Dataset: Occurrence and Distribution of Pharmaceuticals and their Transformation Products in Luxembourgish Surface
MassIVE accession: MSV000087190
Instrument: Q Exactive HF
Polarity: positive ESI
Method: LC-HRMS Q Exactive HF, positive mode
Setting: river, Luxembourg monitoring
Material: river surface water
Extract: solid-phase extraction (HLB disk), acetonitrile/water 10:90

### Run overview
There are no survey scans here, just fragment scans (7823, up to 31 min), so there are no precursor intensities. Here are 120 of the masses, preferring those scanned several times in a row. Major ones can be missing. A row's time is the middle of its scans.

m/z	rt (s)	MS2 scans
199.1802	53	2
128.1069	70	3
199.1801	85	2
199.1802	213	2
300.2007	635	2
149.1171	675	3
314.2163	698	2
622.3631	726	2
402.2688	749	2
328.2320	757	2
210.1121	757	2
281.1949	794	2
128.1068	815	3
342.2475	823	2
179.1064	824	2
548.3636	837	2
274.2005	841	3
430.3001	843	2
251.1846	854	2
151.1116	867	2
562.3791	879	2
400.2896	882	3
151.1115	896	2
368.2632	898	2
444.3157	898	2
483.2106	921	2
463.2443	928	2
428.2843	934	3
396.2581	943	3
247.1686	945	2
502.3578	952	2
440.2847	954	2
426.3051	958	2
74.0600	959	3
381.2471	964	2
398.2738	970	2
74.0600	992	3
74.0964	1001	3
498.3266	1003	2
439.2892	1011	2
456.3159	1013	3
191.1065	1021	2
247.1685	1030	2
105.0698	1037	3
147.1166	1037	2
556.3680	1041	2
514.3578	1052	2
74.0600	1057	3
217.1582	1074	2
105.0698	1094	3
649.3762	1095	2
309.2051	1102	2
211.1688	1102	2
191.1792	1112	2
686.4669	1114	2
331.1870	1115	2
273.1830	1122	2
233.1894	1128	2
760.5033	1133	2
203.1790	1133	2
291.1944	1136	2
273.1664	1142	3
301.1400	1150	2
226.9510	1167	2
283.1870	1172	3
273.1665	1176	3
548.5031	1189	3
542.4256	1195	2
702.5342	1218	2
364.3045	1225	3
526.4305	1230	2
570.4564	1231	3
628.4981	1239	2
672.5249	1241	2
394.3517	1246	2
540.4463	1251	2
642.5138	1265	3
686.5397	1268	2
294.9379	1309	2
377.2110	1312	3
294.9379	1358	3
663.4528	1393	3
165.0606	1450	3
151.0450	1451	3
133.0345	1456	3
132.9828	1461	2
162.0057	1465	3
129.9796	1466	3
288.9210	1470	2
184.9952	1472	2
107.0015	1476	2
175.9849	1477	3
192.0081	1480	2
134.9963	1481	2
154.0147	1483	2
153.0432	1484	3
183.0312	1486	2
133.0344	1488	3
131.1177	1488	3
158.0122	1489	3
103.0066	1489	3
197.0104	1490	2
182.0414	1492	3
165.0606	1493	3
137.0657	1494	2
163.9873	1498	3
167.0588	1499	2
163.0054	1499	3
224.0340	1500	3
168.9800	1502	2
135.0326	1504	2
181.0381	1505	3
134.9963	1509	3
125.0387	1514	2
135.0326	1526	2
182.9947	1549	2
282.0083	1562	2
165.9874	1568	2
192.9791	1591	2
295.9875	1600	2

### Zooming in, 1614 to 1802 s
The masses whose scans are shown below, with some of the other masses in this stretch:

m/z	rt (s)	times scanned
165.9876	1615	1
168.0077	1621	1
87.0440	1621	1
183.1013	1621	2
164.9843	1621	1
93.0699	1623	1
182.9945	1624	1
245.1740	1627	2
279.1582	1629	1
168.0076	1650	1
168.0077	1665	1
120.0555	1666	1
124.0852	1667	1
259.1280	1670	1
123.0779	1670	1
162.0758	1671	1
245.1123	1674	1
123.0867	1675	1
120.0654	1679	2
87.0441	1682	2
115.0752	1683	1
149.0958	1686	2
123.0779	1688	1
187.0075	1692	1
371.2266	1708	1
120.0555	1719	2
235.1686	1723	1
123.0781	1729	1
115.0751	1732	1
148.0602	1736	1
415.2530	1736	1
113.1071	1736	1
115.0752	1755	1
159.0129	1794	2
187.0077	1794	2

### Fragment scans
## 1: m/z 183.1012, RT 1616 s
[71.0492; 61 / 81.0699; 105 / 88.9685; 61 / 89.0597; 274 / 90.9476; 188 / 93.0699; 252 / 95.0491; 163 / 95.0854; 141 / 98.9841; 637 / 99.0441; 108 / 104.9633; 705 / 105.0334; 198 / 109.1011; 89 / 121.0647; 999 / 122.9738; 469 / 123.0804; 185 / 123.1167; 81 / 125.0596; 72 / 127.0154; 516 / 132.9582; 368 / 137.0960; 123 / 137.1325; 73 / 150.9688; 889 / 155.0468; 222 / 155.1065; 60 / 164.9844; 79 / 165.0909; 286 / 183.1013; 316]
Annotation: Ion C10H15O3+, likely [M+H]+ of C10H14O3; structure open. Some main peaks are unassigned, so the spectrum may be mixed.

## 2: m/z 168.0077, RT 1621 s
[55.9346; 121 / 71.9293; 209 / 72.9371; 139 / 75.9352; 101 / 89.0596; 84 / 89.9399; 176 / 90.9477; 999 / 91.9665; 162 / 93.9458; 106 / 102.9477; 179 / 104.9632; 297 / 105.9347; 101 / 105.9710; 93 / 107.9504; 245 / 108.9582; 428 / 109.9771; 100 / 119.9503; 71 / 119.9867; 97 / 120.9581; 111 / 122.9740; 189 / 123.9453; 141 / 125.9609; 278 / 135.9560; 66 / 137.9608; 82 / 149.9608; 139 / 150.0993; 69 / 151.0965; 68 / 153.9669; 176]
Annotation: Reads as inorganic or metal-containing ion. Confidence 0.80.

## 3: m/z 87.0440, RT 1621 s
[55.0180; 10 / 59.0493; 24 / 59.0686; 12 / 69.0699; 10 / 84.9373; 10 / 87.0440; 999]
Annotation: Ion C4H7O2+, likely [M+H]+ of C4H6O2; structure open. Confidence 0.86.
Annotated peaks: 55.0180 C3H3O+ (CH4O lost) | 59.0493 C3H7O+ (CO lost) | 87.0440 C4H7O2+ precursor
Candidates for C4H6O2 [M+H]+, with the chance of each: 2-methoxy-3-methyloxirene, COC1=C(C)O1, p=0.23 | 3,3-dimethyloxiran-2-one, CC1(C)OC1=O, p=0.10 | prop-1-ynoxymethanol, CC#COCO, p=0.09 | other, p=0.58

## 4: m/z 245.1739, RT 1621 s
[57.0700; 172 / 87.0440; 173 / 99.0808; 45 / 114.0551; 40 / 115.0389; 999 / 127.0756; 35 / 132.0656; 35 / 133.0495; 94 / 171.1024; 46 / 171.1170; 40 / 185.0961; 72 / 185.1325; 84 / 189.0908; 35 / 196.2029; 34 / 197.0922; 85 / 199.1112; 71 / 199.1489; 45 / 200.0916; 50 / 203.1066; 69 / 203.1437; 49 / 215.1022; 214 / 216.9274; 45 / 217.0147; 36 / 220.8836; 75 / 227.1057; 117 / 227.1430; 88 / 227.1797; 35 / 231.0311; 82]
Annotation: Ion formula probably C13H25O4+. Confidence 0.64.
Annotated peaks: 57.0700 C4H9+ (C9H16O4 lost) | 87.0440 C4H7O2+ (C9H18O2 lost) | 99.0808 C6H11O+ (C7H14O3 lost) | 115.0389 C5H7O3+ (C8H18O lost) | 133.0495 C5H9O4+ (C8H16 lost) | 171.1024 C9H15O3+ (C4H10O lost)

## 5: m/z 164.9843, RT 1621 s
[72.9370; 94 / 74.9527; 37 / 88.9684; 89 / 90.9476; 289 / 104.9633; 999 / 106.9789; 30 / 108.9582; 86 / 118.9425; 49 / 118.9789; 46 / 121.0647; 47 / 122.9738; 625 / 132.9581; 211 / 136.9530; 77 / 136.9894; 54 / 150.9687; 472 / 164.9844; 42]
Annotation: Probably not a sample metabolite as such: iron adduct ion, FeC3H9O4+. Confidence 0.97.

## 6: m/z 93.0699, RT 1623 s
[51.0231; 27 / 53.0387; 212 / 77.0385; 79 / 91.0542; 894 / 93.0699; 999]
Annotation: Composition C7H9+; not identified further.

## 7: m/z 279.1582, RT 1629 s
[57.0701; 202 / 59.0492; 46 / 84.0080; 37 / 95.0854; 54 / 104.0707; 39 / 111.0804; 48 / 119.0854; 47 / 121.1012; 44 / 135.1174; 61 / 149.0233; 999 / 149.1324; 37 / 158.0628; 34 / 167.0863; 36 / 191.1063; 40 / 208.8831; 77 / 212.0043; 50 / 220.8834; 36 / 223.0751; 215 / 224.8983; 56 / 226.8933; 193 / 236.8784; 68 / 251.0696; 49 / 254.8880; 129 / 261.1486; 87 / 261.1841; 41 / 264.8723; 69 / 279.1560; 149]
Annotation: Ion C16H23O4+, likely [M+H]+ of C16H22O4; structure open. Confidence 0.90. Likely class: Benzene and substituted derivatives.
Annotated peaks: 57.0701 C4H9+ | 59.0492 C3H7O+ | 95.0854 C7H11+ (C9H12O4 lost) | 111.0804 C7H11O+ (C9H12O3 lost) | 119.0854 C9H11+ (C7H12O4 lost) | 121.1012 C9H13+ (C7H10O4 lost) | 135.1174 C10H15+ (C6H8O4 lost) | 149.0233 C8H5O3+ (C8H18O lost) | 191.1063 C12H15O2+ (C4H8O2 lost) | 261.1486 C16H21O3+ (H2O lost) | 279.1560 C16H23O4+ precursor
Candidates for C16H22O4 [M+H]+, with the chance of each: Dibutyl phthalate, CCCCOC(=O)c1ccccc1C(=O)OCCCC, p=0.35 | Diisobutyl phthalate, CC(C)COC(=O)c1ccccc1C(=O)OCC(C)C, p=0.07 | other, p=0.58

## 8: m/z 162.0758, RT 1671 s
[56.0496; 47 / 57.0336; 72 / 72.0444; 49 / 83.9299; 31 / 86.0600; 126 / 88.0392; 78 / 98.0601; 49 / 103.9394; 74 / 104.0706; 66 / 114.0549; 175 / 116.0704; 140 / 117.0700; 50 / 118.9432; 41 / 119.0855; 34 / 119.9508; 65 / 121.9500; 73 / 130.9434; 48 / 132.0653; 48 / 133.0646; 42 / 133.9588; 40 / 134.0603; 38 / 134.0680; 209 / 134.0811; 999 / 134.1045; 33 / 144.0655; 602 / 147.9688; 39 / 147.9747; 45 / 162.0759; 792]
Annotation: Ion C6H12NO4+, likely [M+H]+ of C6H11NO4; structure open. Confidence 0.74.
Annotated peaks: 56.0496 C3H6N+ (C3H6O4 lost) | 57.0336 C3H5O+ (C3H7NO3 lost) | 72.0444 C3H6NO+ (C3H6O3 lost) | 86.0600 C4H8NO+ (C2H4O3 lost) | 88.0392 C3H6NO2+ (C3H6O2 lost) | 98.0601 C5H8NO+ (CH2O2 + H2O lost) | 104.0706 C4H10NO2+ (C2H2O2 lost) | 114.0549 C5H8NO2+ (CH4O2 lost) | 116.0704 C5H10NO2+ (CH2O2 lost) | 132.0653 C5H10NO3+ (CH2O lost) | 134.0811 C5H12NO3+ (CO lost) | 144.0655 C6H10NO3+ (H2O lost) | 162.0759 C6H12NO4+ precursor

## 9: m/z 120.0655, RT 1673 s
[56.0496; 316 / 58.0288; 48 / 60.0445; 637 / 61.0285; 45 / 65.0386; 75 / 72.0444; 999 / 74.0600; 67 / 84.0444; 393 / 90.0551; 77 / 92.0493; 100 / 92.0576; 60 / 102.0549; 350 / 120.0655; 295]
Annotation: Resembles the [M+H-H2O]+ spectrum of Glucosamine (NC1C(O)OC(CO)C(O)C1O, m/z 162.0761); the precursor differs by -C2H2O. That gives C4H10NO3+. The scaffold is a hypothesis.
Annotated peaks: 56.0496 C3H6N+ (CH2O2 + H2O lost) | 58.0288 C2H4NO+ (C2H6O2 lost) | 60.0445 C2H6NO+ (C2H4O2 lost) | 61.0285 C2H5O2+ (C2H5NO lost) | 72.0444 C3H6NO+ (CH4O2 lost) | 74.0600 C3H8NO+ (CH2O2 lost) | 84.0444 C4H6NO+ (2 H2O lost) | 90.0551 C3H8NO2+ (CH2O lost) | 102.0549 C4H8NO2+ (H2O lost) | 120.0655 C4H10NO3+ precursor

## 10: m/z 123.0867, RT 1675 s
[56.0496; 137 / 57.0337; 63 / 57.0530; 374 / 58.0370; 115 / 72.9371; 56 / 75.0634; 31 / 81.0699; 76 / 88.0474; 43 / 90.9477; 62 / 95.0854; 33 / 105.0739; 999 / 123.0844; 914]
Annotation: Unknown.

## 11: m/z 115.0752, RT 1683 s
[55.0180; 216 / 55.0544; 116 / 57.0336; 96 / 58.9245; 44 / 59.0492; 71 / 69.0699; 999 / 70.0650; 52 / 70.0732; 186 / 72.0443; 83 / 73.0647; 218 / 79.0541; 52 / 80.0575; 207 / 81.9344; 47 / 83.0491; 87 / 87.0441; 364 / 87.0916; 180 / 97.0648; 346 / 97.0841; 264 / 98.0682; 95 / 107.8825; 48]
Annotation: Ion C6H11O2+, likely [M+H]+ of C6H10O2; structure open. Confidence 0.98.
Annotated peaks: 55.0180 C3H3O+ (C3H8O lost) | 55.0544 C4H7+ (C2H4O2 lost) | 57.0336 C3H5O+ (C3H6O lost) | 59.0492 C3H7O+ (C3H4O lost) | 69.0699 C5H9+ (CH2O2 lost) | 73.0647 C4H9O+ (C2H2O lost) | 79.0541 C6H7+ (2 H2O lost) | 83.0491 C5H7O+ (CH4O lost) | 87.0441 C4H7O2+ (C2H4 lost) | 97.0648 C6H9O+ (H2O lost)
Candidates for C6H10O2 [M+H]+, with the chance of each: Caprolactone, O=C1CCCCCO1, p=0.26 | 3-hexenoic acid, CCC=CCC(=O)O, p=0.09 | 5-Hexanolide, CC1CCCC(=O)O1, p=0.04 | 4-Methyl-2-pentenoic acid, CC(C)C=CC(=O)O, p=0.04 | other, p=0.57

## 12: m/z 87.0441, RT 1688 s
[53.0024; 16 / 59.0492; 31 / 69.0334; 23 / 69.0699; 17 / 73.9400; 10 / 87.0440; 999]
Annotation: Ion C4H7O2+, likely [M+H]+ of C4H6O2; structure open. Confidence 0.94.
Annotated peaks: 53.0024 C3HO+ | 59.0492 C3H7O+ (CO lost) | 69.0334 C4H5O+ (H2O lost) | 87.0440 C4H7O2+ precursor
Candidates for C4H6O2 [M+H]+, with the chance of each: gamma-Butyrolactone, O=C1CCCO1, p=0.16 | CC(=O)C(C)=O, p=0.07 | Crotonic acid, CC=CC(=O)O, p=0.06 | other, p=0.71

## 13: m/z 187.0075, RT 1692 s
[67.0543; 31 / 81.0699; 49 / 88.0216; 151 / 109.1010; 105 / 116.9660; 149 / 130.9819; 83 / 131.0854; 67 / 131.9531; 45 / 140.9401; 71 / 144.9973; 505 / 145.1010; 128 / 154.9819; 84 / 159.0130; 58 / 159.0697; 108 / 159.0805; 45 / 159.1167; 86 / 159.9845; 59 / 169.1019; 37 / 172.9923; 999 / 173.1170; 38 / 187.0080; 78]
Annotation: Precursor loses C2H2O to 144.9973.

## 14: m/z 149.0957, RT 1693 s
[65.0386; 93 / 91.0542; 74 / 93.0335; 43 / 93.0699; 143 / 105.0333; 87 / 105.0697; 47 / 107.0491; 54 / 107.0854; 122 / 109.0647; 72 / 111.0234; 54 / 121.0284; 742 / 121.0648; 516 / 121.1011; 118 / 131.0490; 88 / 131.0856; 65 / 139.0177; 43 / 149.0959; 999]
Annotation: Composition C10H13O+; not identified further. Confidence 1.00.
Annotated peaks: 65.0386 C5H5+ (C5H8O lost) | 91.0542 C7H7+ (C3H6O lost) | 93.0335 C6H5O+ (C4H8 lost) | 93.0699 C7H9+ (C3H4O lost) | 105.0333 C7H5O+ (C3H8 lost) | 105.0697 C8H9+ (C2H4O lost) | 107.0491 C7H7O+ (C3H6 lost) | 107.0854 C8H11+ (C2H2O lost) | 109.0647 C7H9O+ (C3H4 lost) | 121.0648 C8H9O+ (C2H4 lost) | 121.1011 C9H13+ (CO lost) | 131.0856 C10H11+ (H2O lost) | 149.0959 C10H13O+ precursor

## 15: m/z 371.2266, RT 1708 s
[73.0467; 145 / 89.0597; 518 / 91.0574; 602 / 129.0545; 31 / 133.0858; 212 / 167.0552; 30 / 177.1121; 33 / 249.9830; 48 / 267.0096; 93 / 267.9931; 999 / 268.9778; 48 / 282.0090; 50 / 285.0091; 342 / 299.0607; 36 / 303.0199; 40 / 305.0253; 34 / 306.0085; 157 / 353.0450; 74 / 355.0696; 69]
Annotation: Ion formula probably C16H35O9+. This spectrum alone may not be enough to confirm it. Some main peaks are unassigned, so the spectrum may be mixed.

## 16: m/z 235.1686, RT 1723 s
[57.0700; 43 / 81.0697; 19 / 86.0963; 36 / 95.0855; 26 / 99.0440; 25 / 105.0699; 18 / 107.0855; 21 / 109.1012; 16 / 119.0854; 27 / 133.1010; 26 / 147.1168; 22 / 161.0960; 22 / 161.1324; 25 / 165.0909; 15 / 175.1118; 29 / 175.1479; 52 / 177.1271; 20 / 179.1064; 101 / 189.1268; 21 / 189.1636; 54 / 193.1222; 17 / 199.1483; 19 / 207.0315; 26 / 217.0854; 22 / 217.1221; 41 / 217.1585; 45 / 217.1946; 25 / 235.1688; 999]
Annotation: Precursor loses H2O to 217.1585, CH2O2 to 189.1636, C4H8 to 179.1064, C2H4O2 to 175.1479. By mass alone: 161.1324 C12H17+, 147.1168 C11H15+, 133.1010 C10H13+, 119.0854 C9H11+, 109.1012 C8H13+, 107.0855 C8H11+, 105.0699 C8H9+, 95.0855 C7H11+, 86.0963 C5H12N+, 81.0697 C6H9+, 57.0700 C4H9+.

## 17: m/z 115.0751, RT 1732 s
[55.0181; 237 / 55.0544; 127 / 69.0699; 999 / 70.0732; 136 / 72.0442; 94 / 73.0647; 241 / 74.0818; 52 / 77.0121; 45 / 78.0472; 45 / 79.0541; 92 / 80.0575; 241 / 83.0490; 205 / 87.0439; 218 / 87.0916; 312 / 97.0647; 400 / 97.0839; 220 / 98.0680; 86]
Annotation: Ion C6H11O2+, likely [M+H]+ of C6H10O2; structure open. Confidence 0.97.
Annotated peaks: 55.0181 C3H3O+ (C3H8O lost) | 55.0544 C4H7+ (C2H4O2 lost) | 69.0699 C5H9+ (CH2O2 lost) | 73.0647 C4H9O+ (C2H2O lost) | 79.0541 C6H7+ (2 H2O lost) | 83.0490 C5H7O+ (CH4O lost) | 87.0439 C4H7O2+ (C2H4 lost) | 97.0647 C6H9O+ (H2O lost)
Candidates for C6H10O2 [M+H]+, with the chance of each: Caprolactone, O=C1CCCCCO1, p=0.26 | 3-hexenoic acid, CCC=CCC(=O)O, p=0.09 | 5-Hexanolide, CC1CCCC(=O)O1, p=0.04 | 4-Methyl-2-pentenoic acid, CC(C)C=CC(=O)O, p=0.04 | other, p=0.57

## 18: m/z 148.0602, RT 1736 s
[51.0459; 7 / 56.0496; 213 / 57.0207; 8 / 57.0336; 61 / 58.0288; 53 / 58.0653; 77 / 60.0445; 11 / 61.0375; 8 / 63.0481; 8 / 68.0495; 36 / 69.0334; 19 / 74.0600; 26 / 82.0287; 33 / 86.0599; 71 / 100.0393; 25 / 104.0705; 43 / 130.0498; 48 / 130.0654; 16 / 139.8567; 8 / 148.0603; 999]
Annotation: Ion C5H10NO4+, likely [M+H]+ of C5H9NO4; structure open. Confidence 0.86.
Annotated peaks: 56.0496 C3H6N+ (C2H4O4 lost) | 57.0336 C3H5O+ (C2H5NO3 lost) | 58.0288 C2H4NO+ (C3H6O3 lost) | 58.0653 C3H8N+ (C2H2O4 lost) | 60.0445 C2H6NO+ (C3H4O3 lost) | 68.0495 C4H6N+ (CH4O4 lost) | 69.0334 C4H5O+ (CH5NO3 lost) | 74.0600 C3H8NO+ (C2H2O3 lost) | 82.0287 C4H4NO+ | 86.0599 C4H8NO+ (CH2O3 lost) | 100.0393 C4H6NO2+ (CH4O2 lost) | 104.0705 C4H10NO2+ (CO2 lost) | 130.0498 C5H8NO3+ (H2O lost) | 148.0603 C5H10NO4+ precursor
Candidates for C5H9NO4 [M+H]+, with the chance of each: 4,4-bis(hydroxymethyl)-1,3-oxazolidin-2-one, O=C1NC(CO)(CO)CO1, p=0.06 | 5-[(1R)-1,2-dihydroxyethyl]-1,3-oxazolidin-2-one, O=C1NCC(C(O)CO)O1, p=0.04 | 4,5-bis(hydroxymethyl)-1,3-oxazolidin-2-one, O=C1NC(CO)C(CO)O1, p=0.04 | 5,5-bis(hydroxymethyl)-1,3-oxazolidin-2-one, O=C1NCC(CO)(CO)O1, p=0.03 | other, p=0.83

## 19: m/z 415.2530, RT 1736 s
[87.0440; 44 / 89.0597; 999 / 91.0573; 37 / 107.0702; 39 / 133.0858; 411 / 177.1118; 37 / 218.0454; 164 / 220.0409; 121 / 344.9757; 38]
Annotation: Nonaethylene glycol, OCCOCCOCCOCCOCCOCCOCCOCCOCCO or a close isomer (C18H38O10, [M+H]+). Confidence 0.91. Likely class: Organooxygen compounds.
Annotated peaks: 87.0440 C4H7O2+ | 89.0597 C4H9O2+ | 133.0858 C6H13O3+
Candidates for C18H38O10 [M+H]+, with the chance of each: Nonaethylene glycol, OCCOCCOCCOCCOCCOCCOCCOCCOCCO, p=0.45 | other, p=0.55

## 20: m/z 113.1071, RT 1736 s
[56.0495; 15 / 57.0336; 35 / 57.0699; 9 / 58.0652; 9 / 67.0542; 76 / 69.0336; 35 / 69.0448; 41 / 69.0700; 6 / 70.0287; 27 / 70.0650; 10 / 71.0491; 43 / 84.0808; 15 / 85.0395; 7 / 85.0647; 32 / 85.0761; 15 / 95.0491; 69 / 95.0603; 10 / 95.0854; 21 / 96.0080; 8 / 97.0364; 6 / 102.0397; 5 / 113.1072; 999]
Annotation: Ion C6H13N2+, likely [M+H]+ of C6H12N2; structure open.

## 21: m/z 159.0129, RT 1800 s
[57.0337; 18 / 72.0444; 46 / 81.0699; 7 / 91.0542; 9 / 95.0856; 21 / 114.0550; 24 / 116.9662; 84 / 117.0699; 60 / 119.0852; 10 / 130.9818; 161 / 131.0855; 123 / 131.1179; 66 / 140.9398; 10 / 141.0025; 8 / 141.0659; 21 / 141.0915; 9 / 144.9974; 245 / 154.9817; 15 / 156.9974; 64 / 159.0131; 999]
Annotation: Precursor loses C2H4 to 130.9818, C3H6 to 116.9662. By mass alone: 57.0337 C3H5O+.

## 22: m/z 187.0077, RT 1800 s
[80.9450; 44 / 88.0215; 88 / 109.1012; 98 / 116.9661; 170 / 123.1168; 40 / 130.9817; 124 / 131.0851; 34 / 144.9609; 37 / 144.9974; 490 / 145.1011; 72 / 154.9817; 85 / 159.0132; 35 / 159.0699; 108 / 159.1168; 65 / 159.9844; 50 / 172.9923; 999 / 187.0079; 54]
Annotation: Precursor loses C2H2O to 144.9974.

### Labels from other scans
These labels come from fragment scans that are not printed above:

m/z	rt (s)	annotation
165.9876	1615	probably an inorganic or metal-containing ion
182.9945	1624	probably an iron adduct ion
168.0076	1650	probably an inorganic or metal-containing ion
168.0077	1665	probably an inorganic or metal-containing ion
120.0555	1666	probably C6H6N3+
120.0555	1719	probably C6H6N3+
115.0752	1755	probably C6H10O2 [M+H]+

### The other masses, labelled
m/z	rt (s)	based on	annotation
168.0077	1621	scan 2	probably an inorganic or metal-containing ion
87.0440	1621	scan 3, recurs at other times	probably C4H6O2 [M+H]+ (perhaps background, or a peak's tail)
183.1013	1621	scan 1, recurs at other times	probably C10H14O3 [M+H]+ (the spectrum may be mixed) (perhaps background, or a peak's tail)
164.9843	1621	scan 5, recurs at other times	probably an iron adduct ion (perhaps background, or a peak's tail)
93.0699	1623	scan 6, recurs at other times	probably C7H9+ (perhaps background, or a peak's tail)
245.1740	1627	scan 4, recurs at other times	tentatively C13H25O4+ (perhaps background, or a peak's tail)
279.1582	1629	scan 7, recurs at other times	probably C16H22O4 [M+H]+ (perhaps background, or a peak's tail)
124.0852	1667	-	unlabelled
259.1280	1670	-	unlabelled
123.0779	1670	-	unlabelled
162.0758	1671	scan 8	probably C6H11NO4 [M+H]+
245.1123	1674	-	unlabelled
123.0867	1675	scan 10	unlabelled
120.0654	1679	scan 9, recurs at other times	C4H10NO3+ (perhaps background, or a peak's tail)
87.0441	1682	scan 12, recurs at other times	probably C4H6O2 [M+H]+ (perhaps background, or a peak's tail)
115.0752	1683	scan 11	probably C6H10O2 [M+H]+
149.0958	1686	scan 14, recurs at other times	C10H13O+ (perhaps background, or a peak's tail)
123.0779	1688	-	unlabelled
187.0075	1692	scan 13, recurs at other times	unlabelled (perhaps background, or a peak's tail)
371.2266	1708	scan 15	tentatively C16H35O9+ (the spectrum may be mixed)
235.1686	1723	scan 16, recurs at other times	unlabelled (perhaps background, or a peak's tail)
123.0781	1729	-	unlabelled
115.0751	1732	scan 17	probably C6H10O2 [M+H]+
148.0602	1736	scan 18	probably C5H9NO4 [M+H]+
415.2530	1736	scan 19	Nonaethylene glycol or an isomer, C18H38O10 [M+H]+, usually a lab contaminant
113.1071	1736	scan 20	probably C6H12N2 [M+H]+
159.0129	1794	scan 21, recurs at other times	unlabelled (perhaps background, or a peak's tail)
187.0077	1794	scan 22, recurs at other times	unlabelled (perhaps background, or a peak's tail)